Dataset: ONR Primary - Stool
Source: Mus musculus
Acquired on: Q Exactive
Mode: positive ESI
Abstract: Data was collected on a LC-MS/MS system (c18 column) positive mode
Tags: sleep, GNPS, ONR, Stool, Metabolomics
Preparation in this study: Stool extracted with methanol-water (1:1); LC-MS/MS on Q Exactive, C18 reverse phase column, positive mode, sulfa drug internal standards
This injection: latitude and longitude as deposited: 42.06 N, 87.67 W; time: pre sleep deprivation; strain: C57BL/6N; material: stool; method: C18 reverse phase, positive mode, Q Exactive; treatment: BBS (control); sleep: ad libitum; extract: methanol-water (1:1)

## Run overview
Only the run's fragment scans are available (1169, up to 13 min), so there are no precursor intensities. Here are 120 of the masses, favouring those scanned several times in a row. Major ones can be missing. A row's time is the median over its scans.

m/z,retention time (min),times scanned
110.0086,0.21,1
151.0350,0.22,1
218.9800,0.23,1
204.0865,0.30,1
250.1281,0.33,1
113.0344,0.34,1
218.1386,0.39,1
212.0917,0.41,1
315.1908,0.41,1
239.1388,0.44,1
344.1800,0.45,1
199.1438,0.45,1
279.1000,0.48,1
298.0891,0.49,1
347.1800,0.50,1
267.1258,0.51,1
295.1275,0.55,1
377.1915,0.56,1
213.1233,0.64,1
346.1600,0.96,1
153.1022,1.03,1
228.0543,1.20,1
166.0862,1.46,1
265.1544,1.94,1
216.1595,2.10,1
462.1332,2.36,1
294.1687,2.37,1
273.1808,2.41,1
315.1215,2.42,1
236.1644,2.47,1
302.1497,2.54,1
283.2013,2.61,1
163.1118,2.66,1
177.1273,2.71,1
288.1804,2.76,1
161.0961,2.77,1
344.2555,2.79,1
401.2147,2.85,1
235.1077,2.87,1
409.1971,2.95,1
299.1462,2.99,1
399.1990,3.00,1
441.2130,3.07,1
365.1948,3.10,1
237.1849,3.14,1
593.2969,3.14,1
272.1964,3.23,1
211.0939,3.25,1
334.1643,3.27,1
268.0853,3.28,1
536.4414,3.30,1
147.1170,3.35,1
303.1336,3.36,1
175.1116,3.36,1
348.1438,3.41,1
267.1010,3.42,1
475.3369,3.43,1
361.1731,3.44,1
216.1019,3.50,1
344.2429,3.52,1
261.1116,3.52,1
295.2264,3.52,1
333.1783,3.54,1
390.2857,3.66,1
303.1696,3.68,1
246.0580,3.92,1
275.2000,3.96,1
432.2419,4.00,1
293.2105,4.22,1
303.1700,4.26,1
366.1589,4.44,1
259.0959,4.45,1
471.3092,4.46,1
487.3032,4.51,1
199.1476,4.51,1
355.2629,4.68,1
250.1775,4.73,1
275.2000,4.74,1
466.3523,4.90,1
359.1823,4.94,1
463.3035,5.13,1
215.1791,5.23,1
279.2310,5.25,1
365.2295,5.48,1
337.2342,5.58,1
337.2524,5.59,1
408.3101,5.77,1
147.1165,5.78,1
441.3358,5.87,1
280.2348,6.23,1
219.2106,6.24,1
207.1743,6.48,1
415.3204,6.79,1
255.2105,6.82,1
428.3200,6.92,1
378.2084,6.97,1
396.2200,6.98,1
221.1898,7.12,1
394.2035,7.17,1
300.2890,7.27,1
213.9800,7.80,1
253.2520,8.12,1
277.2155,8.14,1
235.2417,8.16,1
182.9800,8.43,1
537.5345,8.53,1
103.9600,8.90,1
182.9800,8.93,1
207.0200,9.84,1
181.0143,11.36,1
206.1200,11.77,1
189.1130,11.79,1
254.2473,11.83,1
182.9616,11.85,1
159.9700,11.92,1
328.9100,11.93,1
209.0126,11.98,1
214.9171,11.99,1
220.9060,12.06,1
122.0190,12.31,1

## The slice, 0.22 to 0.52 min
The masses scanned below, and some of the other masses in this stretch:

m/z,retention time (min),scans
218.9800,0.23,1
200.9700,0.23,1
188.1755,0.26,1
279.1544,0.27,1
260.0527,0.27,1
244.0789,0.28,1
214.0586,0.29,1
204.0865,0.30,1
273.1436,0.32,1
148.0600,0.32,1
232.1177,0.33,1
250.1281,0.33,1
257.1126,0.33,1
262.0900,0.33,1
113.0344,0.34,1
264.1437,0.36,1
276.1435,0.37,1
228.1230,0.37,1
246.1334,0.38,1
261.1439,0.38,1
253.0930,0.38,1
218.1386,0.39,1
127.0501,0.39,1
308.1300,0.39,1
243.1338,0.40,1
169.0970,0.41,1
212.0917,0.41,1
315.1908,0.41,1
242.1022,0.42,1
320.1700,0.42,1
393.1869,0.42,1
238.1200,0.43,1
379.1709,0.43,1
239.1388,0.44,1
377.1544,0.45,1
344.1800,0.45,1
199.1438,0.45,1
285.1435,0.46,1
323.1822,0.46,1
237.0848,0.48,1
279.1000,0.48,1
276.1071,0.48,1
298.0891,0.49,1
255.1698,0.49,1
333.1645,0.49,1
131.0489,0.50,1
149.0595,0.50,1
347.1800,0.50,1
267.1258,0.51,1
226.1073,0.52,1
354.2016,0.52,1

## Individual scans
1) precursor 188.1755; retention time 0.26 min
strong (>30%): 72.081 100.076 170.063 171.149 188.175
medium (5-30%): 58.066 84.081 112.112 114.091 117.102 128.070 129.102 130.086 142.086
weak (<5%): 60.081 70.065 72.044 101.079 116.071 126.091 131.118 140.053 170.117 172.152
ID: Putatively N1-Acetylspermidine (C9H21N3O, [M+H]+): C(CCNC(C)=O)NCCCCN. Class: Carboximidic acids and derivatives.
Annotated peaks: 58.066 C3H8N+; 60.081 C3H10N+; 70.065 C4H8N+; 72.044 C3H6NO+; 72.081 C4H10N+ (*CCCCN); 84.081 C5H10N+; 100.076 C5H10NO+ (*CCCNC(C)=O); 112.112 C7H14N+; 114.091 C6H12NO+; 117.102 C5H13N2O+ (*NCCCNC(C)=O); 129.102 C6H13N2O+ (*CNCCCNC(C)=O); 131.118 C6H15N2O+ (*CNCCCNC(C)=O); 171.149 C9H19N2O+; 188.175 C9H22N3O+ precursor

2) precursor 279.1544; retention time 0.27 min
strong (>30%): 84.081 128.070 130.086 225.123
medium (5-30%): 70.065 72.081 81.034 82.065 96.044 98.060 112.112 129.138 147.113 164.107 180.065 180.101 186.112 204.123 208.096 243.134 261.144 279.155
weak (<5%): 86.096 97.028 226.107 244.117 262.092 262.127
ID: Likely formula C11H22N2O6 ([M+H]+, ion C11H23N2O6+). (p = 0.96). Class: Carboxylic acids and derivatives.
Possible structures for C11H22N2O6 [M+H]+ (probability): NC(CCCCNCC(=O)C(O)C(O)CO)C(=O)O: 39%; NC(CCCCNCC1(O)OCC(O)C1O)C(=O)O: 17%; something else: 44%
Annotated peaks: 70.065 C4H8N+; 72.081 C4H10N+; 81.034 C5H5O+; 82.065 C5H8N+; 84.081 C5H10N+; 86.096 C5H12N+; 96.044 C5H6NO+; 97.028 C5H5O2+; 98.060 C5H8NO+; 112.112 C7H14N+; 128.070 C6H10NO2+; 129.138 C7H17N2+; 130.086 C6H12NO2+; 147.113 C6H15N2O2+; 164.107 C10H14NO+; 180.065 C9H10NO3+; 180.101 C10H14NO2+; 186.112 C9H16NO3+; 204.123 C9H18NO4+; 208.096 C11H14NO3+; 225.123 C11H17N2O3+; 226.107 C11H16NO4+; 243.134 C11H19N2O4+; 244.117 C11H18NO5+; 261.144 C11H21N2O5+; 279.155 C11H23N2O6+ precursor

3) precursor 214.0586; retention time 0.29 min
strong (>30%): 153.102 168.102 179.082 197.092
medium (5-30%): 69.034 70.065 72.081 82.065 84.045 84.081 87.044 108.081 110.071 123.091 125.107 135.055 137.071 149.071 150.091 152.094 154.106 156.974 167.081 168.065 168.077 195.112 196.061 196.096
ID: Ion formula probably C6H13KN3O3+. This ion alone may not settle the call.

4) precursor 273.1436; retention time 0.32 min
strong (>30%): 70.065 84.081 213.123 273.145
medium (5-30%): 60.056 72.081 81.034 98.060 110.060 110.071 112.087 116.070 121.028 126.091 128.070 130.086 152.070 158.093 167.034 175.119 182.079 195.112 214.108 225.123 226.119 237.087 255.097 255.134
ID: Ion formula C12H21N2O5+; adduct and structure open. This ion alone may not settle the call. (p = 0.95).
Annotated peaks: 70.065 C4H8N+; 72.081 C4H10N+; 81.034 C5H5O+; 84.081 C5H10N+; 98.060 C5H8NO+; 110.060 C6H8NO+; 116.070 C5H10NO2+; 121.028 C7H5O2+; 126.091 C7H12NO+; 128.070 C6H10NO2+; 130.086 C6H12NO2+; 152.070 C8H10NO2+; 195.112 C10H15N2O2+; 213.123 C10H17N2O3+; 214.108 C10H16NO4+; 225.123 C11H17N2O3+; 255.134 C12H19N2O4+; 273.145 C12H21N2O5+ precursor

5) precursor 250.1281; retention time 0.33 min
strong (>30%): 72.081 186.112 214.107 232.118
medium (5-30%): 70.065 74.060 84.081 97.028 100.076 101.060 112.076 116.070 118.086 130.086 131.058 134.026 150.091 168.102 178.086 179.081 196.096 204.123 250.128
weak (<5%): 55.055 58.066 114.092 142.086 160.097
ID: Likely formula C10H19NO6 ([M+H]+, ion C10H20NO6+). (p = 0.92).
Possible structures for C10H19NO6 [M+H]+ (probability): CC(C)C(NCC1(O)OCC(O)C1O)C(=O)O (in silico): 12%; CC(C)C(NCC(=O)C(O)C(O)CO)C(=O)O: 8%; something else: 80%
Annotated peaks: 55.055 C4H7+; 58.066 C3H8N+; 70.065 C4H8N+; 72.081 C4H10N+; 74.060 C3H8NO+; 84.081 C5H10N+; 97.028 C5H5O2+; 100.076 C5H10NO+; 101.060 C5H9O2+; 112.076 C6H10NO+; 114.092 C6H12NO+; 116.070 C5H10NO2+; 118.086 C5H12NO2+; 130.086 C6H12NO2+; 142.086 C7H12NO2+; 150.091 C9H12NO+; 160.097 C7H14NO3+; 168.102 C9H14NO2+; 178.086 C10H12NO2+; 186.112 C9H16NO3+; 196.096 C10H14NO3+; 204.123 C9H18NO4+; 214.107 C10H16NO4+; 232.118 C10H18NO5+; 250.128 C10H20NO6+ precursor

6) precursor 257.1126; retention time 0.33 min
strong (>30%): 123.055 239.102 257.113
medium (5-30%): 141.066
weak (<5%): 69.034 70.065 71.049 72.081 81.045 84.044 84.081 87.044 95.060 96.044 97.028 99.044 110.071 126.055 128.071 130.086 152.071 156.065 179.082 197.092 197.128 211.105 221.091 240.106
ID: Ion formula C11H17N2O5+; adduct and structure open. (p = 0.99).
Annotated peaks: 69.034 C4H5O+; 70.065 C4H8N+; 81.045 C4H5N2+; 84.081 C5H10N+; 95.060 C5H7N2+; 99.044 C5H7O2+; 123.055 C6H7N2O+; 141.066 C6H9N2O2+; 197.092 C9H13N2O3+; 239.102 C11H15N2O4+; 257.113 C11H17N2O5+ precursor

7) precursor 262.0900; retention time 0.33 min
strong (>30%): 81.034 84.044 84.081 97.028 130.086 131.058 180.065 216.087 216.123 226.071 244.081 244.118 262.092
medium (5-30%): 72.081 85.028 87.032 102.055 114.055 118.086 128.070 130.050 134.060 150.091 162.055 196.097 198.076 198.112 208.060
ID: Ion formula C10H16NO7+; adduct and structure open. (p = 0.94).
Annotated peaks: 72.081 C4H10N+; 81.034 C5H5O+; 84.044 C4H6NO+; 84.081 C5H10N+; 85.028 C4H5O2+; 97.028 C5H5O2+; 102.055 C4H8NO2+; 114.055 C5H8NO2+; 118.086 C5H12NO2+; 128.070 C6H10NO2+; 130.050 C5H8NO3+; 130.086 C6H12NO2+; 134.060 C8H8NO+; 150.091 C9H12NO+; 162.055 C9H8NO2+; 180.065 C9H10NO3+; 198.076 C9H12NO4+; 208.060 C10H10NO4+; 216.087 C9H14NO5+; 226.071 C10H12NO5+; 244.081 C10H14NO6+; 262.092 C10H16NO7+ precursor

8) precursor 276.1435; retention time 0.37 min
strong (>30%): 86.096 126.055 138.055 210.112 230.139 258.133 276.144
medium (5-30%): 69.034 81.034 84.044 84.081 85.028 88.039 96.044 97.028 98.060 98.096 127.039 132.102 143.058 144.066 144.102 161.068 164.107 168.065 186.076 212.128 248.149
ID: Ion formula C12H22NO6+; adduct and structure open. (p = 1.00). Class: Carboxylic acids and derivatives.
Possible structures for C12H23NO7 [M+H-H2O]+ (probability): CC(C)CC(NC(C=O)C(O)C(O)C(O)CO)C(=O)O: 25%; CC(C)CC(NCC(=O)C(O)C(O)C(O)CO)C(=O)O: 6%; something else: 69%
Annotated peaks: 69.034 C4H5O+; 81.034 C5H5O+; 84.044 C4H6NO+; 84.081 C5H10N+; 85.028 C4H5O2+; 86.096 C5H12N+; 88.039 C3H6NO2+; 96.044 C5H6NO+; 97.028 C5H5O2+; 98.060 C5H8NO+; 98.096 C6H12N+; 126.055 C6H8NO2+; 127.039 C6H7O3+; 132.102 C6H14NO2+; 138.055 C7H8NO2+; 144.066 C6H10NO3+; 144.102 C7H14NO2+; 164.107 C10H14NO+; 186.076 C8H12NO4+; 210.112 C11H16NO3+; 212.128 C11H18NO3+; 230.139 C11H20NO4+; 248.149 C11H22NO5+; 258.133 C12H20NO5+; 276.144 C12H22NO6+ precursor

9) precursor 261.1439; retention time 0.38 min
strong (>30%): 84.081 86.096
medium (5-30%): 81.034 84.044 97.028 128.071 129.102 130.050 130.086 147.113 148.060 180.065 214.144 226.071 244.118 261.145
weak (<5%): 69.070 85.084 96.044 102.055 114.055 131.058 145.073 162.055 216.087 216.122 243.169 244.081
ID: Level 3: C11H20N2O5 | [M+H]+ | Leu-Glu or isomer | CC(C)CC(N)C(=O)NC(CCC(=O)O)C(=O)O. (Organic acids and derivatives > Carboxylic acids and derivatives).
Annotated peaks: 69.070 C5H9+; 84.044 C4H6NO+; 84.081 C5H10N+; 86.096 C5H12N+; 102.055 C4H8NO2+; 129.102 C6H13N2O+; 130.050 C5H8NO3+; 130.086 C6H12NO2+; 147.113 C6H15N2O2+; 148.060 C5H10NO4+; 261.145 C11H21N2O5+ precursor

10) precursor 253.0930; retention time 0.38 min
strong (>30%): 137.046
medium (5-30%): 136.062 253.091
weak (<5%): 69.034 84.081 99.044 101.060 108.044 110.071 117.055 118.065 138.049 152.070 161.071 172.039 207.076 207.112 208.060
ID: Likely formula C10H12N4O4 ([M+H]+, ion C10H13N4O4+). (p = 0.92).
Possible structures for C10H12N4O4 [M+H]+ (probability): Deoxyinosine, O=c1[nH]cnc2c1ncn2C1CC(O)C(CO)O1: 17%; O=c1[nH]cnc2c1ncn2C1COC(CO)C1O: 3%; something else: 80%
Annotated peaks: 117.055 C5H9O3+; 137.046 C5H5N4O+; 161.071 C9H9N2O+; 253.091 C10H13N4O4+ precursor

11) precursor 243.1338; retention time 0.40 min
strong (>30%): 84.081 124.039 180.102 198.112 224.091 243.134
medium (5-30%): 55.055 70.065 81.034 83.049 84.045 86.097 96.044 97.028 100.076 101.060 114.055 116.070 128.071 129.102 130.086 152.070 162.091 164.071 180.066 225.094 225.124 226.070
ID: Likely formula C11H18N2O4 ([M+H]+, ion C11H19N2O4+). (p = 0.83). Class: Carboxylic acids and derivatives.
Annotated peaks: 55.055 C4H7+; 70.065 C4H8N+; 81.034 C5H5O+; 83.049 C5H7O+; 84.045 C4H6NO+; 84.081 C5H10N+; 86.097 C5H12N+; 96.044 C5H6NO+; 97.028 C5H5O2+; 100.076 C5H10NO+; 101.060 C5H9O2+; 114.055 C5H8NO2+; 116.070 C5H10NO2+; 124.039 C6H6NO2+; 128.071 C6H10NO2+; 129.102 C6H13N2O+; 130.086 C6H12NO2+; 152.070 C8H10NO2+; 162.091 C10H12NO+; 164.071 C9H10NO2+; 180.066 C9H10NO3+; 180.102 C10H14NO2+; 198.112 C10H16NO3+; 225.124 C11H17N2O3+; 243.134 C11H19N2O4+ precursor

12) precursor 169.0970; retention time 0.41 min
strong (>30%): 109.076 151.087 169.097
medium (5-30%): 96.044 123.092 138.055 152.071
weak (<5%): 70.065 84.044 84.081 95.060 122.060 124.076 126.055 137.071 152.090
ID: Ion formula C8H13N2O2+; adduct and structure open. (p = 1.00). Class: Azoles.
Annotated peaks: 70.065 C4H8N+; 96.044 C5H6NO+; 109.076 C6H9N2+; 123.092 C7H11N2+; 126.055 C6H8NO2+; 137.071 C7H9N2O+; 138.055 C7H8NO2+; 151.087 C8H11N2O+; 152.071 C8H10NO2+; 169.097 C8H13N2O2+ precursor

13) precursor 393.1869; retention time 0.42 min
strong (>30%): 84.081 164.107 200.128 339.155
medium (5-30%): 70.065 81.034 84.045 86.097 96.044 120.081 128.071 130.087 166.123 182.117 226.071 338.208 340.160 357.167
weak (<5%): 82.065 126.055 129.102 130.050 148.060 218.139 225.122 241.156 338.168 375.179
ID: Likely formula C16H28N2O9 ([M+H]+, ion C16H29N2O9+). (p = 0.74).
Annotated peaks: 70.065 C4H8N+; 81.034 C5H5O+; 82.065 C5H8N+; 84.045 C4H6NO+; 84.081 C5H10N+; 86.097 C5H12N+; 96.044 C5H6NO+; 120.081 C8H10N+; 128.071 C6H10NO2+; 130.050 C5H8NO3+; 130.087 C6H12NO2+; 164.107 C10H14NO+; 166.123 C10H16NO+; 182.117 C10H16NO2+; 200.128 C10H18NO3+; 218.139 C10H20NO4+; 225.122 C11H17N2O3+; 339.155 C16H23N2O6+

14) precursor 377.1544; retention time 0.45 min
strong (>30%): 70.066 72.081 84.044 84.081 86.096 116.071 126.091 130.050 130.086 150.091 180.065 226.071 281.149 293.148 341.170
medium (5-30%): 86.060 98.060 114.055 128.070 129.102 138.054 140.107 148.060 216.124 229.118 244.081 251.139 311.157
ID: Low-mass fragments fit 150.091 C9H12NO+, 130.086 C6H12NO2+, 130.050 C5H8NO3+, 129.102 C6H13N2O+, 128.070 C6H10NO2+, 126.091 C7H12NO+, 116.071 C5H10NO2+, 114.055 C5H8NO2+, 98.060 C5H8NO+, 86.096 C5H12N+, 86.060 C4H8NO+, 84.081 C5H10N+, 84.044 C4H6NO+, 72.081 C4H10N+, 70.066 C4H8N+. Possible markers: 86.096 (leucine or isoleucine immonium), 84.081 (lysine or pipecolate immonium), 84.044 (glutamate or glutamine fragment).

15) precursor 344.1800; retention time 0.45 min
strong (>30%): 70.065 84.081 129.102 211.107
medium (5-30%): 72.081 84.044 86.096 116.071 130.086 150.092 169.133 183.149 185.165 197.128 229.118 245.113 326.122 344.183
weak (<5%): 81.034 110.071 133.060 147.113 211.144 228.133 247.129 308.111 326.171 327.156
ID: Likely formula C15H25N3O6 ([M+H]+, ion C15H26N3O6+). (p = 0.91).
Annotated peaks: 70.065 C4H8N+; 72.081 C4H10N+; 81.034 C5H5O+; 84.044 C4H6NO+; 84.081 C5H10N+; 86.096 C5H12N+; 110.071 C5H8N3+; 116.071 C5H10NO2+; 129.102 C6H13N2O+; 130.086 C6H12NO2+; 133.060 C4H9N2O3+; 150.092 C9H12NO+; 169.133 C9H17N2O+; 183.149 C10H19N2O+; 185.165 C10H21N2O+; 197.128 C10H17N2O2+; 211.107 C10H15N2O3+; 228.133 C10H18N3O3+; 229.118 C10H17N2O4+; 245.113 C10H17N2O5+; 326.171 C15H24N3O5+; 327.156 C15H23N2O6+; 344.183 C15H26N3O6+ precursor

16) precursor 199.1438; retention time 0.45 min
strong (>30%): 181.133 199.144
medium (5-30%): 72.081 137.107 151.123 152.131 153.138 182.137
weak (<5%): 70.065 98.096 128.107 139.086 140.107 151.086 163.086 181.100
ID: Ion formula C10H19N2O2+; adduct and structure open. (p = 0.98).
Annotated peaks: 72.081 C4H10N+; 98.096 C6H12N+; 137.107 C8H13N2+; 151.123 C9H15N2+; 153.138 C9H17N2+; 181.133 C10H17N2O+; 199.144 C10H19N2O2+ precursor

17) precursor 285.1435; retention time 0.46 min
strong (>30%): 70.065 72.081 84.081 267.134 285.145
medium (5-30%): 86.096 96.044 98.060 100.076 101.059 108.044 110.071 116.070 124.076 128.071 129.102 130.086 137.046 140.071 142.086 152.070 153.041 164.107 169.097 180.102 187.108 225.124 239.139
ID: Ion formula probably C13H21N2O5+. (p = 0.53).
Annotated peaks: 70.065 C4H8N+; 72.081 C4H10N+; 84.081 C5H10N+; 86.096 C5H12N+; 96.044 C5H6NO+; 98.060 C5H8NO+; 100.076 C5H10NO+; 101.059 C5H9O2+; 108.044 C6H6NO+; 116.070 C5H10NO2+; 124.076 C7H10NO+; 128.071 C6H10NO2+; 129.102 C6H13N2O+; 130.086 C6H12NO2+; 140.071 C7H10NO2+; 142.086 C7H12NO2+; 152.070 C8H10NO2+; 164.107 C10H14NO+; 169.097 C8H13N2O2+; 180.102 C10H14NO2+; 187.108 C8H15N2O3+; 239.139 C12H19N2O3+; 267.134 C13H19N2O4+; 285.145 C13H21N2O5+ precursor

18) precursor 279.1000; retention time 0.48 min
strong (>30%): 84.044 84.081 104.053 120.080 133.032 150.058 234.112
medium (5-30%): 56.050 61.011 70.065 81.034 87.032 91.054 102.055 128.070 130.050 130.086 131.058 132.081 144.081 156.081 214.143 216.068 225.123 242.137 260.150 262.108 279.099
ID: [M+H]+ of C10H18N2O5S: gamma-Glutamylmethionine, CSCCC(NC(=O)CCC(N)C(=O)O)C(=O)O. (p = 0.91). Class: Carboxylic acids and derivatives.
Possible structures for C10H18N2O5S [M+H]+ (probability): gamma-Glutamylmethionine, CSCCC(NC(=O)CCC(N)C(=O)O)C(=O)O: 91%; something else: 9%
Annotated peaks: 56.050 C3H6N+; 61.011 C2H5S+; 70.065 C4H8N+; 81.034 C5H5O+; 84.044 C4H6NO+; 84.081 C5H10N+; 91.054 C7H7+; 102.055 C4H8NO2+ (*CCC(N)C(=O)O); 104.053 C4H10NS+; 120.080 C8H10N+; 128.070 C6H10NO2+; 130.050 C5H8NO3+ (*C(=O)CCC(N)C(=O)O); 130.086 C6H12NO2+; 132.081 C9H10N+; 133.032 C5H9O2S+ (*C(CCSC)C(=O)O); 144.081 C10H10N+; 150.058 C5H12NO2S+ (*NC(CCSC)C(=O)O); 216.068 C9H14NO3S+; 279.099 C10H19N2O5S+ precursor

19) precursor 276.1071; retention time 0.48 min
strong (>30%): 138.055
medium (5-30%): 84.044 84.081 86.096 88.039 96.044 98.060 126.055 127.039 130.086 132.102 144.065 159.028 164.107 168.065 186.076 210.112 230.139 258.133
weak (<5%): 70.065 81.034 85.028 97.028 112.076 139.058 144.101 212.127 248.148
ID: Ion formula C11H18NO7+; adduct and structure open. (p = 0.99).
Possible structures (probability): CC(O)=NC1C2OCC(O2)C(O)C1OC(C)C(=O)O as [M+H]+: 18%; N-Acetylmuramic Acid, CC(=O)NC1C(O)OC(CO)C(O)C1OC(C)C(=O)O as [M+H-H2O]+: 16%; something else: 66%
Annotated peaks: 70.065 C4H8N+; 81.034 C5H5O+; 84.044 C4H6NO+; 84.081 C5H10N+; 85.028 C4H5O2+; 86.096 C5H12N+; 88.039 C3H6NO2+; 96.044 C5H6NO+; 97.028 C5H5O2+; 98.060 C5H8NO+; 112.076 C6H10NO+; 126.055 C6H8NO2+; 127.039 C6H7O3+; 130.086 C6H12NO2+; 132.102 C6H14NO2+; 138.055 C7H8NO2+; 144.065 C6H10NO3+; 144.101 C7H14NO2+; 159.028 C6H7O5+; 164.107 C10H14NO+; 168.065 C8H10NO3+; 186.076 C8H12NO4+

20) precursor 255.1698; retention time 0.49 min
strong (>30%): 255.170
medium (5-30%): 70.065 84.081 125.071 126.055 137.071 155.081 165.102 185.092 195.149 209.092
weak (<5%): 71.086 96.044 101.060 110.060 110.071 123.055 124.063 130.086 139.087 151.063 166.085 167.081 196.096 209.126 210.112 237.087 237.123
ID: Ion formula probably C13H23N2O3+. This ion alone may not settle the call. (p = 0.80).
Annotated peaks: 70.065 C4H8N+; 71.086 C5H11+; 84.081 C5H10N+; 96.044 C5H6NO+; 101.060 C5H9O2+; 110.060 C6H8NO+; 123.055 C6H7N2O+; 124.063 C6H8N2O+•; 125.071 C6H9N2O+; 126.055 C6H8NO2+; 130.086 C6H12NO2+; 137.071 C7H9N2O+; 139.087 C7H11N2O+; 151.063 C8H9NO2+•; 155.081 C7H11N2O2+; 165.102 C9H13N2O+; 166.085 C9H12NO2+; 167.081 C8H11N2O2+; 185.092 C8H13N2O3+; 195.149 C11H19N2O+; 196.096 C10H14NO3+; 210.112 C11H16NO3+; 255.170 C13H23N2O3+ precursor

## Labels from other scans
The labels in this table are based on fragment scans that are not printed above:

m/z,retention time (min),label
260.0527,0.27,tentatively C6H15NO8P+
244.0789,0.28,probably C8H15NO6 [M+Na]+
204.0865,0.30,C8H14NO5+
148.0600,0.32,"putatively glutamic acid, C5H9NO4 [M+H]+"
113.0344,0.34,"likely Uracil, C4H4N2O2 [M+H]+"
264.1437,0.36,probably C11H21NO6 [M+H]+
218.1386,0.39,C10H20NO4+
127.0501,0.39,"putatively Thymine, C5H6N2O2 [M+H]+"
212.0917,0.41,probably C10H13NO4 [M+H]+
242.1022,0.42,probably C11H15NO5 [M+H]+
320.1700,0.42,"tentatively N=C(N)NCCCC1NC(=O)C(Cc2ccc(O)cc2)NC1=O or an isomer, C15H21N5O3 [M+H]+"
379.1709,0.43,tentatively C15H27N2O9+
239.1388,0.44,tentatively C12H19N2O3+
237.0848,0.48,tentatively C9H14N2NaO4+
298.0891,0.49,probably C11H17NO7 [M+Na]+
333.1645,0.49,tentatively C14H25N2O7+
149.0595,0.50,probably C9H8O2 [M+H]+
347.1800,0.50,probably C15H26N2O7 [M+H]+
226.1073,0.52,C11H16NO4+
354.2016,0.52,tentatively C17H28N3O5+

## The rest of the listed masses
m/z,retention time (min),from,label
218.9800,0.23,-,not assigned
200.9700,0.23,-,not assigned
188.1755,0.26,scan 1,"putatively N1-Acetylspermidine, C9H21N3O [M+H]+"
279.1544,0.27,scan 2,probably C11H22N2O6 [M+H]+
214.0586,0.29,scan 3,tentatively C6H13KN3O3+
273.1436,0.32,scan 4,probably C12H21N2O5+
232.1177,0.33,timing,probably [M+H-H2O]+ of the molecule that gives 250.1281 (C10H19NO6)
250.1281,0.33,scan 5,probably C10H19NO6 [M+H]+
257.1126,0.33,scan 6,C11H17N2O5+
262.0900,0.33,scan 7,C10H16NO7+
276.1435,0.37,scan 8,C12H22NO6+
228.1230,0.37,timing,probably [M+H-2H2O]+ of the molecule that gives 264.1437 (C11H21NO6)
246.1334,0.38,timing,probably [M+H-H2O]+ of the molecule that gives 264.1437 (C11H21NO6)
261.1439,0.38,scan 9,"tentatively Leu-Glu or an isomer, C11H20N2O5 [M+H]+"
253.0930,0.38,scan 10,probably C10H12N4O4 [M+H]+
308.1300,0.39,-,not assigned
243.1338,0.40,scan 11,probably C11H18N2O4 [M+H]+
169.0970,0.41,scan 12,C8H13N2O2+
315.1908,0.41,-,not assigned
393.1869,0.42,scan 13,probably C16H28N2O9 [M+H]+
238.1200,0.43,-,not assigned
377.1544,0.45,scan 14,not assigned
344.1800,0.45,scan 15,probably C15H25N3O6 [M+H]+
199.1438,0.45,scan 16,C10H19N2O2+
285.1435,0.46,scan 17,tentatively C13H21N2O5+
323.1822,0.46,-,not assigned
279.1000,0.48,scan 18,"gamma-Glutamylmethionine, C10H18N2O5S [M+H]+"
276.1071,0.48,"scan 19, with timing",probably [M+H]+ of the molecule that gives 298.0891 (C11H17NO7)
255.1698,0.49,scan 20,tentatively C13H23N2O3+
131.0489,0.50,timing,probably [M+H-H2O]+ of the molecule that gives 149.0595 (C9H8O2)
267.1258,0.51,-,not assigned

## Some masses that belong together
- At 0.33 min, 2 masses probably come from one molecule, C10H19NO6: 250.1281 [M+H]+ and 232.1177 [M+H-H2O]+.
- At 0.36 min, 3 masses probably come from one molecule, C11H21NO6: 264.1437 [M+H]+, 246.1334 [M+H-H2O]+ and 228.1230 [M+H-2H2O]+.
- At 0.49 min, 2 masses probably come from one molecule, C11H17NO7: 298.0891 [M+Na]+ and 276.1071 [M+H]+.
- At 0.50 min, 2 masses probably come from one molecule, C9H8O2: 149.0595 [M+H]+ and 131.0489 [M+H-H2O]+.